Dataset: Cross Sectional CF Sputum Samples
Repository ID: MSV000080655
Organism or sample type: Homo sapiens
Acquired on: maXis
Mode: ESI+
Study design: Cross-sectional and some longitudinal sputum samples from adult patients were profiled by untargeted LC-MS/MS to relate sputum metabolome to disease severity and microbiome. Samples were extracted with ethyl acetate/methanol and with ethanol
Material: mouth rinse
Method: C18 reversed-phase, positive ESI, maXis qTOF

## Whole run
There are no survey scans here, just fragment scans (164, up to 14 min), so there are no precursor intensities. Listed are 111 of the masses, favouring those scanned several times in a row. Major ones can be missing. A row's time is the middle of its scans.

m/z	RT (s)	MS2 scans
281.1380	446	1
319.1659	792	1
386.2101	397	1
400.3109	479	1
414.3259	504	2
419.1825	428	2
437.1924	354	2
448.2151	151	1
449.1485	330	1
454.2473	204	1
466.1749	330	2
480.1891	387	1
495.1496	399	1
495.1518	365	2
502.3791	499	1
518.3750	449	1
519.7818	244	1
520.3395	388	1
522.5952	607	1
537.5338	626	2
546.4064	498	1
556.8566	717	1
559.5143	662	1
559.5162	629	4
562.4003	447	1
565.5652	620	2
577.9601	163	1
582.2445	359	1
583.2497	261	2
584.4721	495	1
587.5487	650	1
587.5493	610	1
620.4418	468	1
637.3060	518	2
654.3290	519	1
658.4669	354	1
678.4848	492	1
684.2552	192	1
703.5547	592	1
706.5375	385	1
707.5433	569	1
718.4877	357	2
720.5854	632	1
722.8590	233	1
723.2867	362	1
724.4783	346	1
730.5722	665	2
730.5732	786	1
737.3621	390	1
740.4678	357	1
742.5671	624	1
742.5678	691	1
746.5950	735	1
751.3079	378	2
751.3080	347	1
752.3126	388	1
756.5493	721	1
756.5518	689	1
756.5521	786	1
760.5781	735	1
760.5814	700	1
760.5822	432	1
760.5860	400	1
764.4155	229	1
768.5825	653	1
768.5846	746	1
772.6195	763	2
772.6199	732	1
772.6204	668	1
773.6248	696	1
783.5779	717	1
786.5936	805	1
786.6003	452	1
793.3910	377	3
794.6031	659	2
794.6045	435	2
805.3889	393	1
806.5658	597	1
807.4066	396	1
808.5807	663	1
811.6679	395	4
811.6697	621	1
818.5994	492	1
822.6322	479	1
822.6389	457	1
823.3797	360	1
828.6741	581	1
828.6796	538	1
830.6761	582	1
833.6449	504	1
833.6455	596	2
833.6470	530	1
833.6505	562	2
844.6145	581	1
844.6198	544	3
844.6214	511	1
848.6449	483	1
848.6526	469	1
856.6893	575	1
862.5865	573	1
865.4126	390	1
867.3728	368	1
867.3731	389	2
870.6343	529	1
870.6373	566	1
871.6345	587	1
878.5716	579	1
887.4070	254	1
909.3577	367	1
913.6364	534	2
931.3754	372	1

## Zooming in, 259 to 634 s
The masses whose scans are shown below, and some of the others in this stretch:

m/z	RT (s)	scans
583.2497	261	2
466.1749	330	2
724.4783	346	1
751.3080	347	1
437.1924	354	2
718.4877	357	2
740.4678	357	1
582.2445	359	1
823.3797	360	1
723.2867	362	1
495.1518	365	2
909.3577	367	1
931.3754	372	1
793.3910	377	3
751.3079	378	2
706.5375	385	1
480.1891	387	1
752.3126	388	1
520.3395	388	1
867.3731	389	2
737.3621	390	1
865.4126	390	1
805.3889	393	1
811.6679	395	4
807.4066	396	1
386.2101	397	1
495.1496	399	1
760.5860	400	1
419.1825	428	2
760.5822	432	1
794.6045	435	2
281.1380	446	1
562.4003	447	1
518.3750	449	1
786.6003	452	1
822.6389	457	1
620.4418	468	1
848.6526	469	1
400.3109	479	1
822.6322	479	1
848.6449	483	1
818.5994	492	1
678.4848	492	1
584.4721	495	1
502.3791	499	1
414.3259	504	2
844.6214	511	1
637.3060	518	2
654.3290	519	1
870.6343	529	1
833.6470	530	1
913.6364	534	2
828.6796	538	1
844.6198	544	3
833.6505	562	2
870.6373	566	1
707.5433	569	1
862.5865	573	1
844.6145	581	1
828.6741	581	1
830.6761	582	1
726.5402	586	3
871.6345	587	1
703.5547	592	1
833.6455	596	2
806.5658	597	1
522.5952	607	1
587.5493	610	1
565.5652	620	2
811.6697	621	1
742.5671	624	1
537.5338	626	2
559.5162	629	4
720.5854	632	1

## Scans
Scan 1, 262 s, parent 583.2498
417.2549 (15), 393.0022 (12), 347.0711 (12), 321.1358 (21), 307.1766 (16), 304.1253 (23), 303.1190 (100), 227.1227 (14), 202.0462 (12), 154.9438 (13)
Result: Best ion formula, uncertain: C30H40NaO10+. Confidence 0.54.
Fragment ions: 202.0462 C8H10O6+• | 303.1190 C15H20NaO5+ | 307.1766 C14H27O7+ | 347.0711 C15H16NaO8+

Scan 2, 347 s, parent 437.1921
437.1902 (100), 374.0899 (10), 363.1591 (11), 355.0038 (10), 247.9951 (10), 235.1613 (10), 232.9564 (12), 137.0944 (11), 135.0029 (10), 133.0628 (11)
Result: Best ion formula, uncertain: C24H30NaO6+.

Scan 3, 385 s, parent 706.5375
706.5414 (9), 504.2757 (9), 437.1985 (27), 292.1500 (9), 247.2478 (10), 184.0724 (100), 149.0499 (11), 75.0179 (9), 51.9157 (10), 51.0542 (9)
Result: Level 3: PC 30:0 | C38H76NO8P | [M+H]+. Only the total of carbons and double bonds is known.

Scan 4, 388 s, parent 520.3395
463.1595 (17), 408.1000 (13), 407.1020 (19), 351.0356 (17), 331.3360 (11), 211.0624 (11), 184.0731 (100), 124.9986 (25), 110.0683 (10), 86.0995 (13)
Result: Lipid: LPC 18:2 (C26H50NO7P, [M+H]+).
Fragment ions: 331.3360 C24H43+

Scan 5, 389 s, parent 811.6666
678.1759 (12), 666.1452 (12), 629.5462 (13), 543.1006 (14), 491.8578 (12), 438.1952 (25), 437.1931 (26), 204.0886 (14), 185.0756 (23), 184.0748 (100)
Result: [M+H]+ of SM 42:3;O2, C47H91N2O6P (rule-based lipid annotation). Only the total of carbons and double bonds is known.
Fragment ions: 204.0886 C11H12N2O2+•

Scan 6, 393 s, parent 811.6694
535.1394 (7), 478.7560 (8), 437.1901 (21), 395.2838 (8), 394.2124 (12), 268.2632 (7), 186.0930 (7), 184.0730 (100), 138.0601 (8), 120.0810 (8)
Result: Level 3: SM 42:3;O2 | C47H91N2O6P | [M+H]+. Sum composition; the individual chains are not resolved.
Fragment ions: 120.0810 C8H10N+ | 268.2632 C17H34NO+ | 394.2124 C21H33NO4P+

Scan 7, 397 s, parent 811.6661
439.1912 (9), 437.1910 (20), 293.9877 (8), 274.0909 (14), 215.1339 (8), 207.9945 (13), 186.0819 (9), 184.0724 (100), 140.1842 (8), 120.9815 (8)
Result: Likely the lipid SM 42:3;O2 (C47H91N2O6P, [M+H]+). Confidence 0.74.

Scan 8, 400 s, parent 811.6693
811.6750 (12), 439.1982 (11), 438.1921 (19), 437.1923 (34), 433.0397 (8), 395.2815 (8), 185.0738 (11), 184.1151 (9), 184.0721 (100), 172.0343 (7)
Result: Fragments are those of a sphingomyelin. Mass fits SM 42:3;O2, C47H91N2O6P, as [M+H]+.

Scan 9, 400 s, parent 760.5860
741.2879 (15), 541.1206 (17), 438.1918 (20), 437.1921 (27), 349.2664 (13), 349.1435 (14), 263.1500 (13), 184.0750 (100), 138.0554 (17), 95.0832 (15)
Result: Fragments are those of a phosphatidylcholine. Mass fits PC 34:1, C42H82NO8P, as [M+H]+. Sum composition; the individual chains are not resolved.
Fragment ions: 138.0554 C7H8NO2+

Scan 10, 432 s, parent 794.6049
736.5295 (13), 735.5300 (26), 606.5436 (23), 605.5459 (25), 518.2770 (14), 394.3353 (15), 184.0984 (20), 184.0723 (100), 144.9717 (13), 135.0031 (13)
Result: Likely the lipid PC O-38:5 (C46H84NO7P, [M+H]+). Confidence 0.74.
Fragment ions: 606.5436 C38H72NO4+ | 735.5300 C43H76O7P+ loss of C3H9N | 736.5295 C42H75NO7P+ loss of C4H10

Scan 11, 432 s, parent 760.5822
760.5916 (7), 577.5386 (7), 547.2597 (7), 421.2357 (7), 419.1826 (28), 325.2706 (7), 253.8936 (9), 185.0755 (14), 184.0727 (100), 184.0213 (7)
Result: Fragments are those of a phosphatidylcholine. Mass fits PC 34:1, C42H82NO8P, as [M+H]+. Only the total of carbons and double bonds is known.
Fragment ions: 421.2357 C20H38O7P+ | 760.5916 C42H83NO8P+ (precursor)

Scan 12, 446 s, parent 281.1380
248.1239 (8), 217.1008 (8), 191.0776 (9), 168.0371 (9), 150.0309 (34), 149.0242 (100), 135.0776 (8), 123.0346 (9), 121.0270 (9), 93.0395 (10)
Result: C15H21O5+; most likely C15H20O5 as [M+H]+. No structure assigned. Confidence 0.93.
Fragment ions: 149.0242 C8H5O3+ | 150.0309 C8H6O3+•

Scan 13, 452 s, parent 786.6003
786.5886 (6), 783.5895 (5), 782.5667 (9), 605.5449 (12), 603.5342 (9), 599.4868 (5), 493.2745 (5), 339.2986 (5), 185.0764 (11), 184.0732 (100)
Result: Ion formula C44H85NO8P+; adduct and structure open. Confidence 0.99.
Fragment ions: 603.5342 C39H71O4+

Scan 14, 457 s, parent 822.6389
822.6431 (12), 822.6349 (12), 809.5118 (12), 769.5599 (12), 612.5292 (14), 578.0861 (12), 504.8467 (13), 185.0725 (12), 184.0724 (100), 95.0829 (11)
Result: [M+H]+ of PC O-40:5, C48H88NO7P (rule-based lipid annotation). Only the total of carbons and double bonds is known.

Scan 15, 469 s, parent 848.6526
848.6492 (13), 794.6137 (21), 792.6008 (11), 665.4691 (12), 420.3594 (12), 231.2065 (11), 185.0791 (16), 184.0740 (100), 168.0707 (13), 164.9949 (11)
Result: Best ion formula, uncertain: C48H92NNaO7P+. Another ion of the same compound would help confirm this. Confidence 0.53.

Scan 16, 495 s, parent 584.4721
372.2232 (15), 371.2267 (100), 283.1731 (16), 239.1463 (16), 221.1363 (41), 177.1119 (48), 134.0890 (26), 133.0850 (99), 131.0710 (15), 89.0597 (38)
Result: [M+NH4]+ of C30H62O9; a weak lead is CCCCCCCCCCCCCCOCCOCCOCCOCCOCCOCCOCCOCCO or something close to it. Confidence 0.55. Class: Organooxygen compounds.
Fragment ions: 89.0597 C4H9O2+ | 131.0710 C6H11O3+ | 133.0850 C6H13O3+ | 177.1119 C8H17O4+ | 283.1731 C12H27O7+ | 371.2267 C16H35O9+ | 372.2232 C15H34NO9+

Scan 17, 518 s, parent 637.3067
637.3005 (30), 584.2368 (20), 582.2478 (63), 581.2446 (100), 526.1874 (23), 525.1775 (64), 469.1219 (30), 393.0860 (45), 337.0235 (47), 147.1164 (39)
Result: Mass differences fit C4H8 to 581.2446. Fragments with one fitting formula: 147.1164 C11H15+. No confident formula. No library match.

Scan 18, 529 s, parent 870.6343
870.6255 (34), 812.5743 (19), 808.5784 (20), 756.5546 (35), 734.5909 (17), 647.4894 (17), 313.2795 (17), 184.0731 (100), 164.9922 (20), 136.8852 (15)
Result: Best ion formula, uncertain: C50H90NNaO7P+. Another ion of the same compound would help confirm this. Confidence 0.71.
Fragment ions: 164.9922 C2H7NaO5P+ | 812.5743 C47H82NaO7P+• | 870.6255 C50H90NNaO7P+ (precursor)

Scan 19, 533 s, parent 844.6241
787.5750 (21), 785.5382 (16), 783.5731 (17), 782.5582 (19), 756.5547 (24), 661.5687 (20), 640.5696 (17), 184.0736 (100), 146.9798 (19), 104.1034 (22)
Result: Best ion formula, uncertain: C48H88NNaO7P+. Another ion of the same compound would help confirm this. Confidence 0.69.

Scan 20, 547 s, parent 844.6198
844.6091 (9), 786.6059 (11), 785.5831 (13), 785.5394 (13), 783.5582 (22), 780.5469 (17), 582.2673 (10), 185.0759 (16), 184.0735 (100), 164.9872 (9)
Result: A weak lead: PC O-42:8, C50H86NO7P, [M+H]+. Confidence 0.57.
Fragment ions: 780.5469 C48H77O6P+• | 783.5582 C47H78NO6P+• | 785.5831 C48H82O6P+ loss of C2H5NO

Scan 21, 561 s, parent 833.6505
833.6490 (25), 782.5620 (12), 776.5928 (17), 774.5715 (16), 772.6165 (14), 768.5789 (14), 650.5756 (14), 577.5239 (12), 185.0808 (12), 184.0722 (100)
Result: A weak lead: SM 44:6;O2, C49H89N2O6P, [M+H]+. Confidence 0.64.
Fragment ions: 768.5789 C48H81O5P+• | 772.6165 C48H85O5P+• | 776.5928 C46H83NO6P+ loss of C3H7N | 833.6490 C49H90N2O6P+ (precursor)

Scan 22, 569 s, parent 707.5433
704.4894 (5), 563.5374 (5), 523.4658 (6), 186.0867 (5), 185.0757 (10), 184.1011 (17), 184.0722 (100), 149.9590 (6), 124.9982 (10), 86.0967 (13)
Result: Best ion formula, uncertain: C38H77NO8P+. What was isolated is the M+1 isotope of that ion. Confidence 0.52.

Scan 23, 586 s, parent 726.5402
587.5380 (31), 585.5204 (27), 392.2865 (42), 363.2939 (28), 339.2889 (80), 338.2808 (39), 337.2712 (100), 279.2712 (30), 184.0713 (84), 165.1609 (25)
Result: Best ion formula, uncertain: C41H77NO7P+. Confidence 0.80.
Fragment ions: 337.2712 C21H37O3+ | 338.2808 C17H41NO3P+ | 339.2889 C21H39O3+ | 363.2939 C26H37N+• | 585.5204 C39H69O3+ | 587.5380 C39H71O3+

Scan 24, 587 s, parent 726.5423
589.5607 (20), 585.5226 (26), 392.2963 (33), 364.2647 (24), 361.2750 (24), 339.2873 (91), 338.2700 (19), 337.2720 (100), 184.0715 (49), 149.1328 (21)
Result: Best ion formula, uncertain: C41H77NO7P+. Confidence 0.85.
Fragment ions: 149.1328 C11H17+ | 337.2720 C21H37O3+ | 338.2700 C20H36NO3+ | 339.2873 C21H39O3+ | 361.2750 C23H37O3+ | 364.2647 C25H34NO+ | 392.2963 C27H38NO+ | 585.5226 C39H69O3+

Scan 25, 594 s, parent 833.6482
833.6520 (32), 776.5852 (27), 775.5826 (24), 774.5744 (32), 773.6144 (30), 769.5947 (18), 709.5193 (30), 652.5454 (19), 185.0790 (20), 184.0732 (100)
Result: Mass differences fit C3H9N to 774.5744. No confident formula. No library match.

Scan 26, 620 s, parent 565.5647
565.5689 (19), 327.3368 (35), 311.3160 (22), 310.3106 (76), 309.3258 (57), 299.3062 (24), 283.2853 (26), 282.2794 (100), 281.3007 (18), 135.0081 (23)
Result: Best ion formula, uncertain: C36H73N2O2+. Confidence 0.57.
Fragment ions: 282.2794 C18H36NO+ | 299.3062 C18H39N2O+ | 309.3258 C20H41N2+ | 310.3106 C20H40NO+ | 327.3368 C20H43N2O+ | 565.5689 C36H73N2O2+ (precursor)
Candidates for C36H72N2O2 [M+H]+, with the chance of each: N-[2-(hexadecanoylamino)ethyl]octadecanamide, CCCCCCCCCCCCCCCCCC(=O)NCCNC(=O)CCCCCCCCCCCCCCC 38% | N-[4-(hexadecanoylamino)butyl]hexadecanamide, CCCCCCCCCCCCCCCC(=O)NCCCCNC(=O)CCCCCCCCCCCCCCC 4% | something else 58%

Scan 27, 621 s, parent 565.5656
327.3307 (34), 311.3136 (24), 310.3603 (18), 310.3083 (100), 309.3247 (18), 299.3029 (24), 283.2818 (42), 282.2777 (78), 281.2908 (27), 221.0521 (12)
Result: Best ion formula, uncertain: C36H73N2O2+.

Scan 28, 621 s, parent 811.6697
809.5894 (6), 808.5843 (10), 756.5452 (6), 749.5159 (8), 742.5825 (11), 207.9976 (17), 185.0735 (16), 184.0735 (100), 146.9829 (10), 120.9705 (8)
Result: Likely the lipid SM 42:3;O2 (C47H91N2O6P, [M+H]+). Confidence 0.85.

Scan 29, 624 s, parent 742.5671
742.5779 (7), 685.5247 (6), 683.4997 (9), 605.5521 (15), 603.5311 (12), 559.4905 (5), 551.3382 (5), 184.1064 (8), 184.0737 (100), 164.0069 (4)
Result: Ranked ion formulas (unconfirmed): C40H82NNaO7P+ 0.19. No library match.

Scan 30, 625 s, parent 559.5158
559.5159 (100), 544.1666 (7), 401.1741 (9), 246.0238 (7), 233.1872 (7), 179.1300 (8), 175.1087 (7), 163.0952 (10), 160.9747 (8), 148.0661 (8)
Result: Best ion formula, uncertain: C34H68N2NaO2+. Another ion of the same compound would help confirm this.

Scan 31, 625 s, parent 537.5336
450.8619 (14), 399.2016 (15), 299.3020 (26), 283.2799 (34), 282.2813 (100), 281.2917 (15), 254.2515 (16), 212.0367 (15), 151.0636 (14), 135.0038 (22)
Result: Best ion formula, uncertain: C34H69N2O2+. Much of the strong signal is not assigned to this ion.

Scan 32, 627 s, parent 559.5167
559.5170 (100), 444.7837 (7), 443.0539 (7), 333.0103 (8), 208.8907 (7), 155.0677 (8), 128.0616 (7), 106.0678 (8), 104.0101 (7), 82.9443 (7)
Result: Best ion formula, uncertain: C34H68N2NaO2+. Another ion of the same compound would help confirm this.

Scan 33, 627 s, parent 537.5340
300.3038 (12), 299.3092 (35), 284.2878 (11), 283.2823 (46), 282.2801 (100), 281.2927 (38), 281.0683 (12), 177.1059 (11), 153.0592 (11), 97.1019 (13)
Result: Best ion formula, uncertain: C34H69N2O2+.

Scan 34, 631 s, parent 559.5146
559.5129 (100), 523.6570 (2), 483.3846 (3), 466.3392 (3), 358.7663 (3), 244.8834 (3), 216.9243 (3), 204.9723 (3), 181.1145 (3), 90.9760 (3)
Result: Best ion formula, uncertain: C34H68N2NaO2+. Another ion of the same compound would help confirm this.

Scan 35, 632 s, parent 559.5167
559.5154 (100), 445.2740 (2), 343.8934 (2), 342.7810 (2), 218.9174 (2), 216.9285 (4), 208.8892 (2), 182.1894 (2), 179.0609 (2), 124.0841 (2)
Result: Best ion formula, uncertain: C34H68N2NaO2+. Another ion of the same compound would help confirm this.

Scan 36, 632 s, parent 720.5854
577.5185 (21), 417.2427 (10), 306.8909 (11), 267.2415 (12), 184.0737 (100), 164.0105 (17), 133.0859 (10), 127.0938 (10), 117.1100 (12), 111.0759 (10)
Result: Level 3: PC O-32:0 | C40H82NO7P | [M+H]+.
Fragment ions: 164.0105 C4H7NO4P+ | 577.5185 C37H69O4+

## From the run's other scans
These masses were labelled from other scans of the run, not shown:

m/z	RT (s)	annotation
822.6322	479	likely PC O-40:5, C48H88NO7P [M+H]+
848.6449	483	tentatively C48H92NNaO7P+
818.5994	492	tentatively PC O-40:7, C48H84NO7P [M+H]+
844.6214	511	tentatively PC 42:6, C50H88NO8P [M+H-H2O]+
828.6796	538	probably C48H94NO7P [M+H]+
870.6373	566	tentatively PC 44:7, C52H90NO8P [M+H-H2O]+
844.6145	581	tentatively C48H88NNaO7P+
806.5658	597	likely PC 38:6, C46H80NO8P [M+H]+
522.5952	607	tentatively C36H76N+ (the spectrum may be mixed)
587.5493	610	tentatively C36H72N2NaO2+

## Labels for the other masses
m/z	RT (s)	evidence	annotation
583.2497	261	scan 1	tentatively C30H40NaO10+
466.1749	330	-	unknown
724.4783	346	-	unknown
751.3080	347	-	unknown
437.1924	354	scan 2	tentatively C24H30NaO6+
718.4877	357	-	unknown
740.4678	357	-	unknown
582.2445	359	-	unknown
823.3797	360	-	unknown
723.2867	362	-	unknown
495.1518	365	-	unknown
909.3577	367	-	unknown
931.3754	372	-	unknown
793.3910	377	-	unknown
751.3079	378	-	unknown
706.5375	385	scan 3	PC 30:0, C38H76NO8P [M+H]+
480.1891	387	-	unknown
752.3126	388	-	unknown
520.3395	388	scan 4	LPC 18:2, C26H50NO7P [M+H]+
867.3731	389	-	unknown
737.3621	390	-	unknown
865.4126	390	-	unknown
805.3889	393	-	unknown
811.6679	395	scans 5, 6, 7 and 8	SM 42:3;O2, C47H91N2O6P [M+H]+
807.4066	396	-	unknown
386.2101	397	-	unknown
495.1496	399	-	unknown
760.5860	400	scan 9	PC 34:1, C42H82NO8P [M+H]+
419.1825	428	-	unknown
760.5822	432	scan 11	PC 34:1, C42H82NO8P [M+H]+
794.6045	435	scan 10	likely PC O-38:5, C46H84NO7P [M+H]+
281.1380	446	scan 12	probably C15H20O5 [M+H]+
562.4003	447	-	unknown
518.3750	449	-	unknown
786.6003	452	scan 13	C44H85NO8P+
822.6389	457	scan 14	PC O-40:5, C48H88NO7P [M+H]+
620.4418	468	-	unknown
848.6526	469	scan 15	tentatively C48H92NNaO7P+
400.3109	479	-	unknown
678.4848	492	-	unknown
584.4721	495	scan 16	tentatively CCCCCCCCCCCCCCOCCOCCOCCOCCOCCOCCOCCOCCO or an isomer, C30H62O9 [M+NH4]+, usually a lab contaminant
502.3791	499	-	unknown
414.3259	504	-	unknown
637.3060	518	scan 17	unknown
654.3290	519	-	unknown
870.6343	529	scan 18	tentatively C50H90NNaO7P+
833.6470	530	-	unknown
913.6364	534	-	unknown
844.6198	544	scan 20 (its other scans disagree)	tentatively PC O-42:8, C50H86NO7P [M+H]+
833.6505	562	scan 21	tentatively SM 44:6;O2, C49H89N2O6P [M+H]+
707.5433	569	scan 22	perhaps an isotope peak of C38H77NO8P+
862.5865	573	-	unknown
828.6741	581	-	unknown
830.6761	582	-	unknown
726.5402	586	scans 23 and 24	tentatively C41H77NO7P+
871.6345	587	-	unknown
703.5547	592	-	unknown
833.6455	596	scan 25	unknown
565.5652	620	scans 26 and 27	tentatively C36H73N2O2+
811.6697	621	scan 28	likely SM 42:3;O2, C47H91N2O6P [M+H]+
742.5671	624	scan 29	unknown
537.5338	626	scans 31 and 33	tentatively C34H69N2O2+ (the spectrum may be mixed)
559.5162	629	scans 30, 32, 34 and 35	tentatively C34H68N2NaO2+
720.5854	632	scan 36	PC O-32:0, C40H82NO7P [M+H]+